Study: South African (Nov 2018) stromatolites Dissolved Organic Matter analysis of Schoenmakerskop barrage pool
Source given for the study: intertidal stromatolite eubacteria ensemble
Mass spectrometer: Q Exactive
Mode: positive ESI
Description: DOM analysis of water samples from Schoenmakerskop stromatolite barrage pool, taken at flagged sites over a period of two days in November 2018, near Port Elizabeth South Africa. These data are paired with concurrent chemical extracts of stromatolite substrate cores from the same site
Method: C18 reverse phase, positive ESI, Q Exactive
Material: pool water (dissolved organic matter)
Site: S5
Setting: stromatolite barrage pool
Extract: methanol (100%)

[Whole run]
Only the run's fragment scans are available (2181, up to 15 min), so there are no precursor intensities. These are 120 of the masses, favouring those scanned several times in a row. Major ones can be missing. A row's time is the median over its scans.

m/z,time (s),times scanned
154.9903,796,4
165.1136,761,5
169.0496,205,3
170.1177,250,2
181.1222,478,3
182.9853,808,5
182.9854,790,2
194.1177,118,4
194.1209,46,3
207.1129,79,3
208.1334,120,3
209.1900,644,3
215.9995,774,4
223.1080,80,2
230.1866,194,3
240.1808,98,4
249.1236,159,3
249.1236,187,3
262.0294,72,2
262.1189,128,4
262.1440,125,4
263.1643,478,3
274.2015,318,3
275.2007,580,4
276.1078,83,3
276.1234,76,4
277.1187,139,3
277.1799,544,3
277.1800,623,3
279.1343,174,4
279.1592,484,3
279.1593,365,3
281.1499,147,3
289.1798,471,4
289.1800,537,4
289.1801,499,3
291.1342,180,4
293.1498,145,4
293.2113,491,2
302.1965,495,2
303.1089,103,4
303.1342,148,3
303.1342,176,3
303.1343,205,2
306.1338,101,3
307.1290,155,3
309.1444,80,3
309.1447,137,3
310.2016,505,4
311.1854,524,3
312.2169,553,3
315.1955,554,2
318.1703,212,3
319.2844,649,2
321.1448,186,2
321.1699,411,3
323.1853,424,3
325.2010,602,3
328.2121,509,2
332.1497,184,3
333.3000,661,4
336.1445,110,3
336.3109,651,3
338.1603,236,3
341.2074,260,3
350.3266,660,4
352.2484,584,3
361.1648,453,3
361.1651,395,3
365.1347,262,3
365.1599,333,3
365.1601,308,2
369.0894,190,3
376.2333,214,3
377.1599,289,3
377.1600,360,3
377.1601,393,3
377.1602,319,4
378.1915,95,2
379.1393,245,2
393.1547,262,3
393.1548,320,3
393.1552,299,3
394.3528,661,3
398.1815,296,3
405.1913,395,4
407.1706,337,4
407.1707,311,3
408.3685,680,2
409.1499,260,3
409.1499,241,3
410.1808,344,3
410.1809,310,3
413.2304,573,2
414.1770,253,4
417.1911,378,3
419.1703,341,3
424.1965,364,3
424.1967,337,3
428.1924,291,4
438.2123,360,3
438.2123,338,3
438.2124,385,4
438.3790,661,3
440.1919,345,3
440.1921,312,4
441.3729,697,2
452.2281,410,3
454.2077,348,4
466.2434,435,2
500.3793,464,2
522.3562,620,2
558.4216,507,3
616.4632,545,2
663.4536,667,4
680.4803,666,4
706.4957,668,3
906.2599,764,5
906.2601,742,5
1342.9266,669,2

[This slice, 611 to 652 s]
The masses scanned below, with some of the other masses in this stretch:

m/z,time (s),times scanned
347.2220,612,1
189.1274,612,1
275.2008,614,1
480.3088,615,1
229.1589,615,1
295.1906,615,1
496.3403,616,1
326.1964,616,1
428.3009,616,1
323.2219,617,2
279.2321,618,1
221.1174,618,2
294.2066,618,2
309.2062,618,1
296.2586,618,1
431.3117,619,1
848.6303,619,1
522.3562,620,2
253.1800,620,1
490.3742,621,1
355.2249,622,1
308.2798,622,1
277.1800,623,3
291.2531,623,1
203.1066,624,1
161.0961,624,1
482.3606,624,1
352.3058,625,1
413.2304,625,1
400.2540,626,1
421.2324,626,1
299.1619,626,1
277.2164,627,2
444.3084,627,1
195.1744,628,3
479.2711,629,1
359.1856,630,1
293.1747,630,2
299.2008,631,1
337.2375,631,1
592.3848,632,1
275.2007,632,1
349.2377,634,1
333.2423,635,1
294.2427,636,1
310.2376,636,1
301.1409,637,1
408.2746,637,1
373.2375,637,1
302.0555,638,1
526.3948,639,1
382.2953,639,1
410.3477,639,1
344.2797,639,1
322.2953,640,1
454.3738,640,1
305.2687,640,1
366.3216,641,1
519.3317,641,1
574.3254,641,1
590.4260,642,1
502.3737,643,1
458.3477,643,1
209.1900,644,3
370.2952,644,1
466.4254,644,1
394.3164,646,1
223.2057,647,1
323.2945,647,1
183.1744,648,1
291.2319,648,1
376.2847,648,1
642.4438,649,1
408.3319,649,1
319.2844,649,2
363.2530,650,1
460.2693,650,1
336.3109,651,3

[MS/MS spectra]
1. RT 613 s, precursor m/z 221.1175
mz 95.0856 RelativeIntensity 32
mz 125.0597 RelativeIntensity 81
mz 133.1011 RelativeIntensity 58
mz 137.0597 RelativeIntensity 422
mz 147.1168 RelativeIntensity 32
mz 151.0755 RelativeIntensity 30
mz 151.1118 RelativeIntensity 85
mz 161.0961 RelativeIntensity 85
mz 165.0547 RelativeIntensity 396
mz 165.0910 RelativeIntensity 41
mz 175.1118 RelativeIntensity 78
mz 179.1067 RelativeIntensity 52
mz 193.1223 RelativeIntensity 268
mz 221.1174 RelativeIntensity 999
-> Composition C13H17O3+; not identified further.
Fragment ions: 221.1174 C13H17O3+ (precursor); 193.1223 C12H17O2+ loss of CO; 179.1067 C11H15O2+ loss of C2H2O; 175.1118 C12H15O+ loss of CH2O2; 165.0910 C10H13O2+ loss of C3H4O; 165.0547 C9H9O3+ loss of C4H8; 161.0961 C11H13O+ loss of C2H4O2; 151.1118 C10H15O+ loss of C3H2O2; 151.0755 C9H11O2+ loss of C4H6O; 147.1168 C11H15+ loss of C2H2O3; 137.0597 C8H9O2+ loss of C5H8O; 125.0597 C7H9O2+ loss of C6H8O; 95.0856 C7H11+

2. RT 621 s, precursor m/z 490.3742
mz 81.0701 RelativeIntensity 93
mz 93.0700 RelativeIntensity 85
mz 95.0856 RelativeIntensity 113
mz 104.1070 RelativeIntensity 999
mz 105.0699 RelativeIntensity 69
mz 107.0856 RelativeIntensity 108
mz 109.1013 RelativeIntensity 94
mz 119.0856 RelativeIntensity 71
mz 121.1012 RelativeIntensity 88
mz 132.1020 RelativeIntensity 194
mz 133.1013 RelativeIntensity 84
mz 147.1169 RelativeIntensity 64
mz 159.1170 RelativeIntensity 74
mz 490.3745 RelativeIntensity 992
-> [M+H]+ of C26H51NO7; a weak lead is LDGCC 16:0, CCCCCCCCCCCCCCCC(=O)OCC(O)COC(OCC[N+](C)(C)C)C(=O)[O-] or something close to it.
Fragment ions: 490.3745 C26H52NO7+ (precursor); 159.1170 C12H15+; 147.1169 C11H15+; 132.1020 C6H14NO2+; 119.0856 C9H11+; 109.1013 C8H13+; 107.0856 C8H11+; 105.0699 C8H9+; 104.1070 C5H14NO+; 95.0856 C7H11+; 93.0700 C7H9+; 81.0701 C6H9+

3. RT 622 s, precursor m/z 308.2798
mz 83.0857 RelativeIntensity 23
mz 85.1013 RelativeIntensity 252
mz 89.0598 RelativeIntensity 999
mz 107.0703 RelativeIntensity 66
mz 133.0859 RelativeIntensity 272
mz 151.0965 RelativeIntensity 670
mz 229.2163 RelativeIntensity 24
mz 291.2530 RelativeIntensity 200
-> [M+NH4]+ of C16H34O4; a weak lead is 2-[2-(2-decoxyethoxy)ethoxy]ethanol, CCCCCCCCCCOCCOCCOCCO or something close to it. Class: Organooxygen compounds.
Fragment ions: 291.2530 C16H35O4+ loss of NH3; 151.0965 C6H15O4+; 107.0703 C4H11O3+; 85.1013 C6H13+

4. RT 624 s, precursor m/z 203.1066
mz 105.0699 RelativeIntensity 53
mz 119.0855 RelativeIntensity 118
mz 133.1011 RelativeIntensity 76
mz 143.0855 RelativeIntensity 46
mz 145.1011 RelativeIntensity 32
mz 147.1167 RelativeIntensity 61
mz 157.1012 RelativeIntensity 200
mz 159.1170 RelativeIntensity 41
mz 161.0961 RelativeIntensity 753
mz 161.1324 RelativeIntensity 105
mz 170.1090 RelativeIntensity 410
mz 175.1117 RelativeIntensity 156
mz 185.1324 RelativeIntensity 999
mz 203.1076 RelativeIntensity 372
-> Composition C13H15O2+; not identified further.

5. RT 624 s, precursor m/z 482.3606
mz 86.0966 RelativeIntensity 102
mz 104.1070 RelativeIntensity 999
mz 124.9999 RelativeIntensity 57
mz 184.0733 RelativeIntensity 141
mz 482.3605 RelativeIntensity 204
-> Likely the lipid LPC O-16:0 (C24H52NO6P, [M+H]+).
Fragment ions: 482.3605 C24H53NO6P+ (precursor); 184.0733 C5H15NO4P+; 124.9999 C2H6O4P+; 104.1070 C5H14NO+; 86.0966 C5H12N+

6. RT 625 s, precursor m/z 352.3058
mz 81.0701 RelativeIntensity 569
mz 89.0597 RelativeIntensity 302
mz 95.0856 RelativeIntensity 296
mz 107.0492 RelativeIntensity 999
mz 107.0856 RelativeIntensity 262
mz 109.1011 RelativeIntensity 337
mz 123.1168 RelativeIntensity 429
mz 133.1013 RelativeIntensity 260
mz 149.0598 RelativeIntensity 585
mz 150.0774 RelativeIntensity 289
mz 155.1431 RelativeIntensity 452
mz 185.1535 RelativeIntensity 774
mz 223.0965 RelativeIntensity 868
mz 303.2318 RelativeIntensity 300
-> C18H42NO5+; most likely C18H38O5 as [M+NH4]+. No structure assigned. Class: Organooxygen compounds. This scan alone may not settle the call.
Fragment ions: 185.1535 C11H21O2+; 155.1431 C10H19O+; 123.1168 C9H15+; 109.1011 C8H13+; 107.0856 C8H11+; 107.0492 C7H7O+; 95.0856 C7H11+; 81.0701 C6H9+
Chance of each structure for C18H38O5 [M+NH4]+: 2-[2-[2-(2-decoxyethoxy)ethoxy]ethoxy]ethanol, CCCCCCCCCCOCCOCCOCCOCCO (33%); 2-[2-[2-[2-(8-methylnonoxy)ethoxy]ethoxy]ethoxy]ethanol, CC(C)CCCCCCCOCCOCCOCCOCCO (4%); none of these (63%)

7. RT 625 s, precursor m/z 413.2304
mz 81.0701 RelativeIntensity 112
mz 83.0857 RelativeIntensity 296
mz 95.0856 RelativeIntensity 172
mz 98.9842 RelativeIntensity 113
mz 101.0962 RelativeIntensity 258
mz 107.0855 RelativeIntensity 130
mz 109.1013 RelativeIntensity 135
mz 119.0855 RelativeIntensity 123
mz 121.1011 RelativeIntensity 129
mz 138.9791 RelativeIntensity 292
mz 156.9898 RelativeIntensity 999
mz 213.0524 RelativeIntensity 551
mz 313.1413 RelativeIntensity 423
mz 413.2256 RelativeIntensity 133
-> Ion formula probably C18H38O8P+.
Fragment ions: 413.2256 C18H38O8P+ (precursor); 313.1413 C12H26O7P+; 213.0524 C6H14O6P+; 156.9898 C2H6O6P+; 138.9791 C2H4O5P+; 119.0855 C9H11+; 109.1013 C8H13+; 107.0855 C8H11+; 101.0962 C6H13O+; 98.9842 H4O4P+; 95.0856 C7H11+; 83.0857 C6H11+; 81.0701 C6H9+

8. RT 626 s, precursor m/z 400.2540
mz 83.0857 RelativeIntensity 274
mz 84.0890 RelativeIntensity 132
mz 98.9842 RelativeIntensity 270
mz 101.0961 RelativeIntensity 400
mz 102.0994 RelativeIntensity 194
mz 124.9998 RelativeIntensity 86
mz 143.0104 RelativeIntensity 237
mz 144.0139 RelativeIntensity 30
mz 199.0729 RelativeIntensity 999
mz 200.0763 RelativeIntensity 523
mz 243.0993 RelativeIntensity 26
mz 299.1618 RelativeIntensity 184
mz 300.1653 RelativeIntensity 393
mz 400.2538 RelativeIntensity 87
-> [M+H]+ of C18H39O7P, probably Tri(butoxyethyl)phosphate, CCCCOCCOP(=O)(OCCOCCCC)OCCOCCCC. Class: Organic phosphoric acids and derivatives. What was isolated is the M+1 isotope of that ion.

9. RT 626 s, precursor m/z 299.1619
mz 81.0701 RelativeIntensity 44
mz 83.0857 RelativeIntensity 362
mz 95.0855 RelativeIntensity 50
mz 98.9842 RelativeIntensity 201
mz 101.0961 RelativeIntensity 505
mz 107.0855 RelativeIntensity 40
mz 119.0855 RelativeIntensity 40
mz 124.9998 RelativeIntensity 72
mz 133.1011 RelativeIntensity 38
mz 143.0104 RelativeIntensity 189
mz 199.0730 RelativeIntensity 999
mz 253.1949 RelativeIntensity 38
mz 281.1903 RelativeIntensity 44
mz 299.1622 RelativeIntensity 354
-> [M+H]+ of C12H27O6P; probably Bis(2-butoxyethyl) hydrogen phosphate, CCCCOCCOP(=O)(O)OCCOCCCC or a near isomer. Class: Organic phosphoric acids and derivatives.
Fragment ions: 299.1622 C12H28O6P+ (precursor); 199.0730 C6H16O5P+; 143.0104 C2H8O5P+; 124.9998 C2H6O4P+; 119.0855 C9H11+; 101.0961 C6H13O+; 98.9842 H4O4P+; 95.0855 C7H11+; 83.0857 C6H11+; 81.0701 C6H9+
Chance of each structure for C12H27O6P [M+H]+: Bis(2-butoxyethyl) hydrogen phosphate, CCCCOCCOP(=O)(O)OCCOCCCC (31%); none of these (69%)

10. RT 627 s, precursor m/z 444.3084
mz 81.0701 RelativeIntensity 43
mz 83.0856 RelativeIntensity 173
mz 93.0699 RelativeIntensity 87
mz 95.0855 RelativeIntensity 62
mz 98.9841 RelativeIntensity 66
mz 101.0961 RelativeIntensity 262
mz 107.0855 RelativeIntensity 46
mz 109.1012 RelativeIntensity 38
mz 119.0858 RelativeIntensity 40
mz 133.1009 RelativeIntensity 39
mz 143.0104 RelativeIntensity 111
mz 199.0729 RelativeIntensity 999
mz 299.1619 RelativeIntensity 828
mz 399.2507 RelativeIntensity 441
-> C20H47NO7P+; most likely C20H43O7P as [M+NH4]+. No structure assigned.
Fragment ions: 399.2507 C18H40O7P+ loss of C2H7N; 299.1619 C12H28O6P+; 199.0729 C6H16O5P+; 143.0104 C2H8O5P+; 107.0855 C8H11+; 101.0961 C6H13O+; 98.9841 H4O4P+; 95.0855 C7H11+; 93.0699 C7H9+; 83.0856 C6H11+; 81.0701 C6H9+
Chance of each structure for C20H43O7P [M+NH4]+: CCCCCCOCCOP(=O)(OCCOCCCC)OCCOCCCC (in silico) (10%); none of these (90%)

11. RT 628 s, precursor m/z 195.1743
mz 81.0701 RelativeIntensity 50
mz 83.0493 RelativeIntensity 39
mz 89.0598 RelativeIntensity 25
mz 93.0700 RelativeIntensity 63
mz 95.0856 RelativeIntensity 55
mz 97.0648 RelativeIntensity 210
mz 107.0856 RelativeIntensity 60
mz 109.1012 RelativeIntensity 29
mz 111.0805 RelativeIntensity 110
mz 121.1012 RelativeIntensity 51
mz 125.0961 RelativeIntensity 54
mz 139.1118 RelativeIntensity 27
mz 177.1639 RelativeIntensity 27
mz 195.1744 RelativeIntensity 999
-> C13H23O+; most likely C13H22O as [M+H]+. No structure assigned.
Fragment ions: 195.1744 C13H23O+ (precursor); 177.1639 C13H21+ loss of H2O; 139.1118 C9H15O+ loss of C4H8; 125.0961 C8H13O+ loss of C5H10; 111.0805 C7H11O+ loss of C6H12; 109.1012 C8H13+ loss of C5H10O; 107.0856 C8H11+ loss of C5H12O; 97.0648 C6H9O+ loss of C7H14; 95.0856 C7H11+; 93.0700 C7H9+; 83.0493 C5H7O+; 81.0701 C6H9+
Chance of each structure for C13H22O [M+H]+: 3-octylcyclopent-2-en-1-one, CCCCCCCCC1=CC(=O)CC1 (14%); 3-heptylcyclohex-2-en-1-one, CCCCCCCC1=CC(=O)CCC1 (7%); 2-octylcyclopent-2-en-1-one, CCCCCCCCC1=CCCC1=O (5%); 4-heptylcyclohex-3-en-1-one, CCCCCCCC1=CCC(=O)CC1 (3%); none of these (71%)

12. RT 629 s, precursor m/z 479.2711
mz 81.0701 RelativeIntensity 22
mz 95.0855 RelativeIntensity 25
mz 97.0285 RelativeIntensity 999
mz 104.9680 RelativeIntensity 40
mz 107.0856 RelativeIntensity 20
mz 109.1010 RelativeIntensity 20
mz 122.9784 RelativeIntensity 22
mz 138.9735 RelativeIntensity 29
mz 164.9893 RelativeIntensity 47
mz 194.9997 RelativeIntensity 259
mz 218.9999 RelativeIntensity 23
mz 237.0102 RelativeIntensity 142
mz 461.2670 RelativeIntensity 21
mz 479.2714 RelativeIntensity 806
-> Formula candidates: C20H39N4O9+ 0.17. By mass alone: 97.0285 C5H5O2+.

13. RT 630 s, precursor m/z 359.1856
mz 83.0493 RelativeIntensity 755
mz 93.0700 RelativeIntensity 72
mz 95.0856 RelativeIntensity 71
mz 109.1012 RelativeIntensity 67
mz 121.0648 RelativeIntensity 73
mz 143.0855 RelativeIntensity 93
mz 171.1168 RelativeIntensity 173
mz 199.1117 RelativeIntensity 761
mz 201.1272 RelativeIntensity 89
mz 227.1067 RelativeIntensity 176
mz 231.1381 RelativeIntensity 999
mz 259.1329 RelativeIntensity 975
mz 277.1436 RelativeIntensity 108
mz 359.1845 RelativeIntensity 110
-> Composition C21H27O5+; not identified further.
Fragment ions: 359.1845 C21H27O5+ (precursor); 277.1436 C16H21O4+ loss of C5H6O; 259.1329 C16H19O3+; 231.1381 C15H19O2+; 227.1067 C15H15O2+; 201.1272 C14H17O+; 199.1117 C14H15O+; 171.1168 C13H15+; 143.0855 C11H11+; 121.0648 C8H9O+; 109.1012 C8H13+; 95.0856 C7H11+; 93.0700 C7H9+; 83.0493 C5H7O+

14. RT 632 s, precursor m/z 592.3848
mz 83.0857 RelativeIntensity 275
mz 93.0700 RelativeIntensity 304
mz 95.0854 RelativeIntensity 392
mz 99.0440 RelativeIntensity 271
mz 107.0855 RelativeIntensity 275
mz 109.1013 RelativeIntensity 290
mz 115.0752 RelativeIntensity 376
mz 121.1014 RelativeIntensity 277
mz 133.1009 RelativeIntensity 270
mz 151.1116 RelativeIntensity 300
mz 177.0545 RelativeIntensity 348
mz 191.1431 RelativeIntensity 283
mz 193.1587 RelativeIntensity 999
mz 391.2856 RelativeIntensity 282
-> Composition C33H54NO8+; not identified further.
Fragment ions: 193.1587 C13H21O+; 191.1431 C13H19O+; 177.0545 C10H9O3+; 151.1116 C10H15O+; 115.0752 C6H11O2+; 109.1013 C8H13+; 107.0855 C8H11+; 99.0440 C5H7O2+; 95.0854 C7H11+; 93.0700 C7H9+; 83.0857 C6H11+

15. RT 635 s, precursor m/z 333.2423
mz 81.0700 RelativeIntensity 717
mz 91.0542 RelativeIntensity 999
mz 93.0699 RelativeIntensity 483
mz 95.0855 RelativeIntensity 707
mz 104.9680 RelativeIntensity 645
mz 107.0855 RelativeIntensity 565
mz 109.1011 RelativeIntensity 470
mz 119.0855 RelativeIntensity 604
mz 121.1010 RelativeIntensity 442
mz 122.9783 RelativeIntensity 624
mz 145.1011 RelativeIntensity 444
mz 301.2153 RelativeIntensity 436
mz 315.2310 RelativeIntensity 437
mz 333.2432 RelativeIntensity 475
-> Composition C21H33O3+; not identified further.
Fragment ions: 333.2432 C21H33O3+ (precursor); 315.2310 C21H31O2+ loss of H2O; 301.2153 C20H29O2+ loss of CH4O; 145.1011 C11H13+; 119.0855 C9H11+; 109.1011 C8H13+; 107.0855 C8H11+; 95.0855 C7H11+; 93.0699 C7H9+; 91.0542 C7H7+; 81.0700 C6H9+

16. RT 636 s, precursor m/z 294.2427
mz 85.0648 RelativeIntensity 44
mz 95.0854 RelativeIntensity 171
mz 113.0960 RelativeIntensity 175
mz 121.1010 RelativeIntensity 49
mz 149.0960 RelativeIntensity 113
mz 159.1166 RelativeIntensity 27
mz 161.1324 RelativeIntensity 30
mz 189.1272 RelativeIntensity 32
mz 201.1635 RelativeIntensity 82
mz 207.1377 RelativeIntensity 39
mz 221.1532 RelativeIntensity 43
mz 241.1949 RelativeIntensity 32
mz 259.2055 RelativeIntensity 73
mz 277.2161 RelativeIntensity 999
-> C18H32NO2+; most likely C18H28O2 as [M+NH4]+. No structure assigned.
Fragment ions: 277.2161 C18H29O2+ loss of NH3; 259.2055 C18H27O+ loss of H2O + NH3; 221.1532 C14H21O2+ loss of C4H11N; 201.1635 C15H21+; 149.0960 C10H13O+; 113.0960 C7H13O+; 95.0854 C7H11+; 85.0648 C5H9O+

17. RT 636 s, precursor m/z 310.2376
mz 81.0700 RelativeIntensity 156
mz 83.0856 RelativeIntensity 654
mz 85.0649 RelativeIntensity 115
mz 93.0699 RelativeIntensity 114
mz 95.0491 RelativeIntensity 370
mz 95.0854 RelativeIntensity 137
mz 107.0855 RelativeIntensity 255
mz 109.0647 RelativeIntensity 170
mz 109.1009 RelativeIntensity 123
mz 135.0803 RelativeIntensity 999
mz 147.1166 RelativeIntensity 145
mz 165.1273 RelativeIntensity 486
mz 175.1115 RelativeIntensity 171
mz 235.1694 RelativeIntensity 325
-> Composition C18H32NO3+; not identified further.
Fragment ions: 235.1694 C15H23O2+ loss of C3H9NO; 165.1273 C11H17O+; 147.1166 C11H15+; 109.1009 C8H13+; 109.0647 C7H9O+; 107.0855 C8H11+; 95.0854 C7H11+; 95.0491 C6H7O+; 93.0699 C7H9+; 85.0649 C5H9O+; 83.0856 C6H11+; 81.0700 C6H9+

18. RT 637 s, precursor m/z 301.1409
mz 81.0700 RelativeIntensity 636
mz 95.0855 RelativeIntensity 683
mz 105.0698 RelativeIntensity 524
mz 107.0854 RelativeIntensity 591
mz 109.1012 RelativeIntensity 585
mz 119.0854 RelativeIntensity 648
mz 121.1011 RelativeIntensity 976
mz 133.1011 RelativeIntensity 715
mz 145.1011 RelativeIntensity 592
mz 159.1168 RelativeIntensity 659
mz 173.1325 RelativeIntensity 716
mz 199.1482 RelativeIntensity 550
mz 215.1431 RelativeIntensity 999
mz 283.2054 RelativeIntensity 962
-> Ion formula probably C16H22NaO4+.
Fragment ions: 215.1431 C15H19O+ loss of CH3NaO3; 199.1482 C15H19+; 173.1325 C13H17+; 159.1168 C12H15+; 145.1011 C11H13+; 119.0854 C9H11+; 109.1012 C8H13+; 107.0854 C8H11+; 105.0698 C8H9+; 95.0855 C7H11+; 81.0700 C6H9+

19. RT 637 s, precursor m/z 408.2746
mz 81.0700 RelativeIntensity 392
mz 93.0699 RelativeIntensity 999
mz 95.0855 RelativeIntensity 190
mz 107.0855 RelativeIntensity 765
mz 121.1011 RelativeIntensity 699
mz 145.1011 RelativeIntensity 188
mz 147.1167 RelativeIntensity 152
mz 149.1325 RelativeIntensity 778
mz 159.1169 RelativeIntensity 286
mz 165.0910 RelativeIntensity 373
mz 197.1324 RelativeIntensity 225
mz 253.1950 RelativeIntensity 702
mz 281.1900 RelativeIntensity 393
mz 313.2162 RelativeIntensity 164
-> C23H38NO5+; most likely C23H34O5 as [M+NH4]+. No structure assigned.
Fragment ions: 313.2162 C21H29O2+; 281.1900 C20H25O+; 197.1324 C15H17+; 165.0910 C10H13O2+; 159.1169 C12H15+; 149.1325 C11H17+; 147.1167 C11H15+; 145.1011 C11H13+; 107.0855 C8H11+; 95.0855 C7H11+; 93.0699 C7H9+; 81.0700 C6H9+

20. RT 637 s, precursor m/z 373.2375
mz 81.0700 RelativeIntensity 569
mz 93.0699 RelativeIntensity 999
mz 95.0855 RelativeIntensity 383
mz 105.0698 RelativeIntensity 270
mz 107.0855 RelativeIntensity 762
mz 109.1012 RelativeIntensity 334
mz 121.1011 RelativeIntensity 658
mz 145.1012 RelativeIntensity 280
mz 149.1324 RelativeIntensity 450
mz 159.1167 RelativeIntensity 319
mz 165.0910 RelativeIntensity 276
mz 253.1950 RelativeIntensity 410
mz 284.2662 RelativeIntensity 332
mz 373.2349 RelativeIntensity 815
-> Elutes with scan 19, and together they fit one molecule, C23H34O5, as [M+NH4]+ there and [M+H-H2O]+ here. So this ion is probably C23H33O4+.
Fragment ions: 373.2349 C23H33O4+ (precursor); 253.1950 C19H25+; 159.1167 C12H15+; 149.1324 C11H17+; 145.1012 C11H13+; 109.1012 C8H13+; 107.0855 C8H11+; 105.0698 C8H9+; 95.0855 C7H11+; 93.0699 C7H9+; 81.0700 C6H9+

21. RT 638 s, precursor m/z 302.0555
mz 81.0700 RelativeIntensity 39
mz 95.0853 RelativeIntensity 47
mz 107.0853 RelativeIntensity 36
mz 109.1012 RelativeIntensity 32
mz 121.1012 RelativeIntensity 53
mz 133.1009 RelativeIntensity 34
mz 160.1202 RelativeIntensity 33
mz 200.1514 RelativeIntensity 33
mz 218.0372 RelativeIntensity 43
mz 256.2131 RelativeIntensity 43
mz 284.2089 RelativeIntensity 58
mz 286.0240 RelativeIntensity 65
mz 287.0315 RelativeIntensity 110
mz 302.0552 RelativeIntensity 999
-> By mass alone: 95.0853 C7H11+, 81.0700 C6H9+.

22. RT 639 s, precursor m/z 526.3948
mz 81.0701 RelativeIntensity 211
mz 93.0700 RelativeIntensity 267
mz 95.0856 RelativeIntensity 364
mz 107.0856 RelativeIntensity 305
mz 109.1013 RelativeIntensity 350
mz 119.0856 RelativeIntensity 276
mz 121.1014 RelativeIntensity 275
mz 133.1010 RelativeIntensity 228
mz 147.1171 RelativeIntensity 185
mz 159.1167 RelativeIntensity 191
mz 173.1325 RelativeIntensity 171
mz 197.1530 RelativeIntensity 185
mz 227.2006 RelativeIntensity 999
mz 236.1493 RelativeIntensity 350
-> Composition C26H56NO9+; not identified further. This scan alone may not settle the call.
Fragment ions: 236.1493 C10H22NO5+; 227.2006 C14H27O2+; 197.1530 C12H21O2+; 173.1325 C13H17+; 159.1167 C12H15+; 147.1171 C11H15+; 119.0856 C9H11+; 109.1013 C8H13+; 107.0856 C8H11+; 95.0856 C7H11+; 93.0700 C7H9+; 81.0701 C6H9+

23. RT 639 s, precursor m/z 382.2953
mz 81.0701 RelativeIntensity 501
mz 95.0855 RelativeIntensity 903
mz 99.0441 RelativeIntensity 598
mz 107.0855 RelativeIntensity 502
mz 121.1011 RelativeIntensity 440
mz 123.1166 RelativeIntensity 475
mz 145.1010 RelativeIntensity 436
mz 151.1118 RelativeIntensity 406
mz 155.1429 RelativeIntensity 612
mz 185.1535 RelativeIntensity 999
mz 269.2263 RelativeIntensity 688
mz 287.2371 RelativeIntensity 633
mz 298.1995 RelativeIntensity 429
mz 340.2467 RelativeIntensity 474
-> C22H40NO4+; most likely C22H36O4 as [M+NH4]+. No structure assigned.
Fragment ions: 287.2371 C20H31O+; 269.2263 C20H29+; 185.1535 C11H21O2+; 155.1429 C10H19O+; 151.1118 C10H15O+; 145.1010 C11H13+; 123.1166 C9H15+; 107.0855 C8H11+; 99.0441 C5H7O2+; 95.0855 C7H11+; 81.0701 C6H9+

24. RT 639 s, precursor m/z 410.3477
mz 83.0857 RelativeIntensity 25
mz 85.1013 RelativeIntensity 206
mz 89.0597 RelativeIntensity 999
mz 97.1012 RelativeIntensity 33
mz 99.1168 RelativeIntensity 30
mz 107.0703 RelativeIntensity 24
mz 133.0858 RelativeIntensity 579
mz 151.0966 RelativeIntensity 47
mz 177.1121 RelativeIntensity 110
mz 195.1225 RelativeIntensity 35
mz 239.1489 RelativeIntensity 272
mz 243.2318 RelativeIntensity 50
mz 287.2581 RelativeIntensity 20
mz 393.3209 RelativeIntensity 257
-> [M+NH4]+ of C21H44O6; a weak lead is 2-[2-[2-[2-(2-undecoxyethoxy)ethoxy]ethoxy]ethoxy]ethanol, CCCCCCCCCCCOCCOCCOCCOCCOCCO or something close to it. Class: Organooxygen compounds.
Fragment ions: 393.3209 C21H45O6+ loss of NH3; 239.1489 C10H23O6+; 151.0966 C6H15O4+; 85.1013 C6H13+

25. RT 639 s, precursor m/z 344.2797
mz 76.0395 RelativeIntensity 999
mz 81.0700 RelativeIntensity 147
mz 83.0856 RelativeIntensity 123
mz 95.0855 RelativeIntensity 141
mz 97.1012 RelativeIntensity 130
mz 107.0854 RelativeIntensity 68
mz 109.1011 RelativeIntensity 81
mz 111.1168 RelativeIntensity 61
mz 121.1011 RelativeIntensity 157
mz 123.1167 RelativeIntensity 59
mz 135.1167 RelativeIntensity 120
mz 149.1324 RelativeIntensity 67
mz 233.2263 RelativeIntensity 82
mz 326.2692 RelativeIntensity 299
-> Composition C19H38NO4+; not identified further. Class: Carboxylic acids and derivatives.
Fragment ions: 326.2692 C19H36NO3+ loss of H2O; 233.2263 C17H29+; 149.1324 C11H17+; 135.1167 C10H15+; 123.1167 C9H15+; 111.1168 C8H15+; 109.1011 C8H13+; 107.0854 C8H11+; 97.1012 C7H13+; 95.0855 C7H11+; 83.0856 C6H11+; 81.0700 C6H9+; 76.0395 C2H6NO2+

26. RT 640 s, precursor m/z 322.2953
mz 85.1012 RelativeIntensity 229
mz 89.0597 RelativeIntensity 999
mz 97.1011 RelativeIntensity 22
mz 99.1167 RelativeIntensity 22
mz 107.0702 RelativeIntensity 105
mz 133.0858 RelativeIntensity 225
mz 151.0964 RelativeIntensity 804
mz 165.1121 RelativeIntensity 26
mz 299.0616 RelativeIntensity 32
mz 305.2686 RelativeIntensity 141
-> [M+NH4]+ of C17H36O4; a weak lead is 2-[2-(2-undecoxyethoxy)ethoxy]ethanol, CCCCCCCCCCCOCCOCCOCCO or something close to it. Class: Organooxygen compounds.
Fragment ions: 305.2686 C17H37O4+ loss of NH3; 151.0964 C6H15O4+; 107.0702 C4H11O3+; 85.1012 C6H13+

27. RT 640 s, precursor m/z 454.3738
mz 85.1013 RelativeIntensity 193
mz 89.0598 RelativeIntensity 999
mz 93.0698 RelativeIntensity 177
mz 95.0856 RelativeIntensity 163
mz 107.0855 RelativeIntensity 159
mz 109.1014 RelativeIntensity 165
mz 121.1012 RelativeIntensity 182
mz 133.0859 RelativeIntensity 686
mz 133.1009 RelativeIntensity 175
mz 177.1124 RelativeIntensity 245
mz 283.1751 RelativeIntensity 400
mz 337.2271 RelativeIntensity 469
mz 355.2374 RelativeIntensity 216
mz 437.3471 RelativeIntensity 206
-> [M+NH4]+ of C23H48O7; a weak lead is CCCCCCCCCCCOCCOCCOCCOCCOCCOCCO or something close to it. Class: Organooxygen compounds.
Fragment ions: 437.3471 C23H49O7+ loss of NH3; 283.1751 C12H27O7+; 177.1124 C8H17O4+; 109.1014 C8H13+; 107.0855 C8H11+; 95.0856 C7H11+; 93.0698 C7H9+; 89.0598 C4H9O2+; 85.1013 C6H13+
Chance of each structure for C23H48O7 [M+NH4]+: CCCCCCCCCCCOCCOCCOCCOCCOCCOCCO (29%); none of these (71%)

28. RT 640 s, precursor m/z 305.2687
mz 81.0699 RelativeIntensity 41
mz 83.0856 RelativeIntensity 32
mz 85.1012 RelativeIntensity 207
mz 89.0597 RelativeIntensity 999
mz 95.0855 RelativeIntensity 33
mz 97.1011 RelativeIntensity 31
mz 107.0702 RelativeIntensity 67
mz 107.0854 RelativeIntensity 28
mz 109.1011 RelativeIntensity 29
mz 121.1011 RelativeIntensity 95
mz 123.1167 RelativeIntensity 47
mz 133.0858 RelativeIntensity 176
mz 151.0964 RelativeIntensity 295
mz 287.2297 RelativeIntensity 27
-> Elutes with scan 26, and the two masses fit one molecule, C17H36O4, as [M+NH4]+ there and [M+H]+ here. [M+H]+ of C17H36O4; a weak lead is 2-[2-(2-undecoxyethoxy)ethoxy]ethanol, CCCCCCCCCCCOCCOCCOCCO or something close to it. Class: Organooxygen compounds.
Fragment ions: 151.0964 C6H15O4+; 123.1167 C9H15+; 107.0702 C4H11O3+; 85.1012 C6H13+; 81.0699 C6H9+

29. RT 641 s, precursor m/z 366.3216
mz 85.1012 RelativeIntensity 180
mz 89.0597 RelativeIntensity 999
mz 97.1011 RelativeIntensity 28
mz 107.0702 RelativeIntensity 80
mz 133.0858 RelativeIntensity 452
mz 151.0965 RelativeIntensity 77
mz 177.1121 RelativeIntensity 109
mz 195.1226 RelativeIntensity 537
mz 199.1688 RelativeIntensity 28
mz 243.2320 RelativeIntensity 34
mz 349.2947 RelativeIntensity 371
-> C19H44NO5+; most likely C19H40O5 as [M+NH4]+. No structure assigned. Class: Organooxygen compounds.
Fragment ions: 349.2947 C19H41O5+ loss of NH3; 195.1226 C8H19O5+; 151.0965 C6H15O4+; 107.0702 C4H11O3+; 85.1012 C6H13+
Chance of each structure for C19H40O5 [M+NH4]+: 2-[2-[2-(2-undecoxyethoxy)ethoxy]ethoxy]ethanol, CCCCCCCCCCCOCCOCCOCCOCCO (49%); none of these (51%)

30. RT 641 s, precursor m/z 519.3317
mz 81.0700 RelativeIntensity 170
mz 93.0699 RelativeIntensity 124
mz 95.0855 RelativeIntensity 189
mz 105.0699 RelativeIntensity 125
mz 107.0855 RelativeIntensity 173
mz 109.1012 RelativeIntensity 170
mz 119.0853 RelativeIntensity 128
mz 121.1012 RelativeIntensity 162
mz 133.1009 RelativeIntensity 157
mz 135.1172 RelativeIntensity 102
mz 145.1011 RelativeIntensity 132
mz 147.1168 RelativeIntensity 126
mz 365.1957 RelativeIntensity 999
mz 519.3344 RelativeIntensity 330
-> Composition C30H47O7+; not identified further.
Fragment ions: 519.3344 C30H47O7+ (precursor); 365.1957 C20H29O6+; 147.1168 C11H15+; 145.1011 C11H13+; 135.1172 C10H15+; 119.0853 C9H11+; 109.1012 C8H13+; 107.0855 C8H11+; 105.0699 C8H9+; 95.0855 C7H11+; 93.0699 C7H9+; 81.0700 C6H9+

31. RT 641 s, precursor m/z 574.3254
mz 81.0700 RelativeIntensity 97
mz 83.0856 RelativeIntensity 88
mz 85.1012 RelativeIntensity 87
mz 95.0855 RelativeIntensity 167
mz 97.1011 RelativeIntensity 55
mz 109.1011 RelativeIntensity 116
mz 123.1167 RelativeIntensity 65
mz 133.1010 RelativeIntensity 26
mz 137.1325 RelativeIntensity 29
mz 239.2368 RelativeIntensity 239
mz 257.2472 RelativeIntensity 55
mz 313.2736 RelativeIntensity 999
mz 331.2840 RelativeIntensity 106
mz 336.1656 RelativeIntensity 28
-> Tentatively the lipid SQMG 16:0 (C25H48O11S, [M+NH4]+).
Fragment ions: 331.2840 C19H39O4+; 313.2736 C19H37O3+; 257.2472 C16H33O2+; 239.2368 C16H31O+; 123.1167 C9H15+; 109.1011 C8H13+; 97.1011 C7H13+; 95.0855 C7H11+; 85.1012 C6H13+; 83.0856 C6H11+; 81.0700 C6H9+

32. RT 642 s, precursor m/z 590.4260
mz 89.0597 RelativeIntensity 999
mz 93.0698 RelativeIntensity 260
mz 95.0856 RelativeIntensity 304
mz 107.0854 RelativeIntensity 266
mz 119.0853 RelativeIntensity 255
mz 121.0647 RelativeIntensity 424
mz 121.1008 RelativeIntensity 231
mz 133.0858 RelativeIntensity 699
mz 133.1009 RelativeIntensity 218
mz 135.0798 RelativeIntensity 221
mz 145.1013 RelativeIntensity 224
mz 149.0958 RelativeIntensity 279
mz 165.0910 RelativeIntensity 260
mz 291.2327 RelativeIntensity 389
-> C31H60NO9+; most likely C31H56O9 as [M+NH4]+. No structure assigned.
Fragment ions: 291.2327 C19H31O2+; 165.0910 C10H13O2+; 149.0958 C10H13O+; 145.1013 C11H13+; 121.0647 C8H9O+; 119.0853 C9H11+; 107.0854 C8H11+; 95.0856 C7H11+; 93.0698 C7H9+
Chance of each structure for C31H56O9 [M+NH4]+: CCCCCCCCCc1ccc(OCCOCCOCCOCCOCCOCCOCCOCCO)cc1 (48%); none of these (52%)

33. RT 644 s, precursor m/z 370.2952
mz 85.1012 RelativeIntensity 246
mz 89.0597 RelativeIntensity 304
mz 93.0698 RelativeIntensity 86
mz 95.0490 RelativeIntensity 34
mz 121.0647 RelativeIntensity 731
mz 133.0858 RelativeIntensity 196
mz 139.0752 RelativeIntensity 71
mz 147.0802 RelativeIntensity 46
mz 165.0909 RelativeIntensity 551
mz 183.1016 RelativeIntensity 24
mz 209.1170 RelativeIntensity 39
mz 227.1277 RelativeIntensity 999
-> C21H40NO4+; most likely C21H36O4 as [M+NH4]+. No structure assigned. Class: Phenol ethers.
Fragment ions: 227.1277 C12H19O4+; 165.0909 C10H13O2+; 147.0802 C10H11O+; 139.0752 C8H11O2+; 121.0647 C8H9O+; 93.0698 C7H9+; 85.1012 C6H13+
Chance of each structure for C21H36O4 [M+NH4]+: CCCCCCC(C)(C)c1ccc(OCCOCCOCCO)cc1 (29%); none of these (71%)

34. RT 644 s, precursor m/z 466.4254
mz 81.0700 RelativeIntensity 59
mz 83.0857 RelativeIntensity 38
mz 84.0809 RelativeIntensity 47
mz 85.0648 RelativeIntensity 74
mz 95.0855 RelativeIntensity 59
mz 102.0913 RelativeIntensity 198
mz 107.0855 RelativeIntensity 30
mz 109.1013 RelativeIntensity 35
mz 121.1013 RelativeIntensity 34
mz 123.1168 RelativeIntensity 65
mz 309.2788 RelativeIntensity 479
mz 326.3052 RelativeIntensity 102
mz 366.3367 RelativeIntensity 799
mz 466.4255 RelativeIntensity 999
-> Composition C29H56NO3+; not identified further. Class: Fatty Acyls.
Fragment ions: 466.4255 C29H56NO3+ (precursor); 366.3367 C23H44NO2+; 326.3052 C20H40NO2+; 309.2788 C20H37O2+; 123.1168 C9H15+; 109.1013 C8H13+; 102.0913 C5H12NO+; 95.0855 C7H11+; 85.0648 C5H9O+; 84.0809 C5H10N+; 83.0857 C6H11+; 81.0700 C6H9+

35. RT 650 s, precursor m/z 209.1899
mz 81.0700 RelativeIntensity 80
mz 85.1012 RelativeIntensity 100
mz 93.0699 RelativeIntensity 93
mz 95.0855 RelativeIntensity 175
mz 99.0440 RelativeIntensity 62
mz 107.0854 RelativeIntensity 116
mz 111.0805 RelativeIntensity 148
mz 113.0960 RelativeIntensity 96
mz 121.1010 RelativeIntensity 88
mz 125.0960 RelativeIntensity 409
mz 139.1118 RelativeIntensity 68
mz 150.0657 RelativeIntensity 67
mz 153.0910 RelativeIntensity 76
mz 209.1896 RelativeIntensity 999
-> Composition C14H25O+; not identified further.
Fragment ions: 209.1896 C14H25O+ (precursor); 139.1118 C9H15O+ loss of C5H10; 125.0960 C8H13O+ loss of C6H12; 113.0960 C7H13O+ loss of C7H12; 111.0805 C7H11O+ loss of C7H14; 107.0854 C8H11+; 95.0855 C7H11+; 93.0699 C7H9+; 85.1012 C6H13+; 81.0700 C6H9+

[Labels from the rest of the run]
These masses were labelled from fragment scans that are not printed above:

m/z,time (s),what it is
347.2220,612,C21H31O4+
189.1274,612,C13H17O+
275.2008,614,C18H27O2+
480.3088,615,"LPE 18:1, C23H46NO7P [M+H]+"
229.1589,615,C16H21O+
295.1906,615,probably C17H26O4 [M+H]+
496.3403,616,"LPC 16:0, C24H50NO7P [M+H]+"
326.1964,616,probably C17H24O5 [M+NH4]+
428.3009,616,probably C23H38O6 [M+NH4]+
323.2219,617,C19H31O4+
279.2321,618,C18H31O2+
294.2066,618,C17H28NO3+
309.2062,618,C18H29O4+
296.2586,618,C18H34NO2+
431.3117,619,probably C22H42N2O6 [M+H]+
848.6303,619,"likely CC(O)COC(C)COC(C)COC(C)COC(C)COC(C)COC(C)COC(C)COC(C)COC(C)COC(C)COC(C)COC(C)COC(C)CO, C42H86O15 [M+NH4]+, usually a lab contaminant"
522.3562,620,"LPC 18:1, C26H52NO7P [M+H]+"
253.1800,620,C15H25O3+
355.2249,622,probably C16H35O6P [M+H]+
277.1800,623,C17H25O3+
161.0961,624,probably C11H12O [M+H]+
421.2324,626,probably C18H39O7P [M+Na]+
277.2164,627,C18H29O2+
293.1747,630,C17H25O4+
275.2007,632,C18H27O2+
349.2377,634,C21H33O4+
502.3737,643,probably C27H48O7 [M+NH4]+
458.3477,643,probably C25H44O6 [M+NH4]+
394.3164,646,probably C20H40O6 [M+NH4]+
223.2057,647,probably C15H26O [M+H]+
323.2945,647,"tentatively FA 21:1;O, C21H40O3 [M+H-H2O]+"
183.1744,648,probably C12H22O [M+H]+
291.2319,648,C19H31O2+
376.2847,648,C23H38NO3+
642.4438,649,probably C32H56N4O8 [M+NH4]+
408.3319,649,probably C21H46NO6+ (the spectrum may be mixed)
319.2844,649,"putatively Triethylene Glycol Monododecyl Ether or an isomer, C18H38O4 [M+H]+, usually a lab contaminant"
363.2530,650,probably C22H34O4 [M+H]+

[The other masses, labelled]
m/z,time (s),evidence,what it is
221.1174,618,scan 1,C13H17O3+
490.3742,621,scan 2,"tentatively LDGCC 16:0 or an isomer, C26H51NO7 [M+H]+"
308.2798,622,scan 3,"tentatively 2-[2-(2-decoxyethoxy)ethoxy]ethanol or an isomer, C16H34O4 [M+NH4]+, usually a lab contaminant"
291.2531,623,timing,"probably [M+H]+ of the molecule that gives 308.2798 (tentatively 2-[2-(2-decoxyethoxy)ethoxy]ethanol or an isomer), usually a lab contaminant"
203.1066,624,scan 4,probably C13H15O2+
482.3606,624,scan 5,"likely LPC O-16:0, C24H52NO6P [M+H]+"
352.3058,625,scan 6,probably C18H38O5 [M+NH4]+
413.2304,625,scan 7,tentatively C18H38O8P+
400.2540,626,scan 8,perhaps an isotope peak of C18H40O7P+
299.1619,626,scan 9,"likely Bis(2-butoxyethyl) hydrogen phosphate or an isomer, C12H27O6P [M+H]+, usually a lab contaminant"
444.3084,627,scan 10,probably C20H43O7P [M+NH4]+
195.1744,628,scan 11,probably C13H22O [M+H]+
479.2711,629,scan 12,unknown
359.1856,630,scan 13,C21H27O5+
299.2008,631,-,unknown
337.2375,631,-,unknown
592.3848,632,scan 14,C33H54NO8+
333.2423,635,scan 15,C21H33O3+
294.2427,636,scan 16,probably C18H28O2 [M+NH4]+
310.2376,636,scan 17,C18H32NO3+
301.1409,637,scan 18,tentatively C16H22NaO4+
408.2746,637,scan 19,probably C23H34O5 [M+NH4]+
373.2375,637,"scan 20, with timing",probably [M+H-H2O]+ of the molecule that gives 408.2746 (C23H34O5)
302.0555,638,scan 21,unknown
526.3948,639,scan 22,probably C26H56NO9+
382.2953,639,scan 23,probably C22H36O4 [M+NH4]+
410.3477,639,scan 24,"tentatively 2-[2-[2-[2-(2-undecoxyethoxy)ethoxy]ethoxy]ethoxy]ethanol or an isomer, C21H44O6 [M+NH4]+, usually a lab contaminant"
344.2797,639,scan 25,C19H38NO4+
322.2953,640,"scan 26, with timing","probably [M+NH4]+ of the molecule that gives 305.2687 (tentatively 2-[2-(2-undecoxyethoxy)ethoxy]ethanol or an isomer), usually a lab contaminant"
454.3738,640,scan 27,"tentatively CCCCCCCCCCCOCCOCCOCCOCCOCCOCCO or an isomer, C23H48O7 [M+NH4]+, usually a lab contaminant"
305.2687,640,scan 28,"tentatively 2-[2-(2-undecoxyethoxy)ethoxy]ethanol or an isomer, C17H36O4 [M+H]+, usually a lab contaminant"
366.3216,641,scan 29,probably C19H40O5 [M+NH4]+
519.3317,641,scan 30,C30H47O7+
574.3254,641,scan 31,"tentatively SQMG 16:0, C25H48O11S [M+NH4]+"
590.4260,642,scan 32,probably C31H56O9 [M+NH4]+
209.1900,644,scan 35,C14H25O+
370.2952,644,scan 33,probably C21H36O4 [M+NH4]+
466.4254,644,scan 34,C29H56NO3+
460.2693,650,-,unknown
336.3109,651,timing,"probably [M+NH4]+ of the molecule that gives 319.2844 (putatively Triethylene Glycol Monododecyl Ether or an isomer), usually a lab contaminant"

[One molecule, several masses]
- At 622 s, 2 masses probably come from one molecule, tentatively 2-[2-(2-decoxyethoxy)ethoxy]ethanol or an isomer (C16H34O4), usually a lab contaminant: 308.2798 [M+NH4]+ and 291.2531 [M+H]+.
- At 637 s, 2 masses probably come from one molecule, C23H34O5: 408.2746 [M+NH4]+ and 373.2375 [M+H-H2O]+.
- At 640 s, 2 masses probably come from one molecule, tentatively 2-[2-(2-undecoxyethoxy)ethoxy]ethanol or an isomer (C17H36O4), usually a lab contaminant: 305.2687 [M+H]+ and 322.2953 [M+NH4]+.
- At 649 s, 2 masses probably come from one molecule, putatively Triethylene Glycol Monododecyl Ether or an isomer (C18H38O4), usually a lab contaminant: 319.2844 [M+H]+ and 336.3109 [M+NH4]+.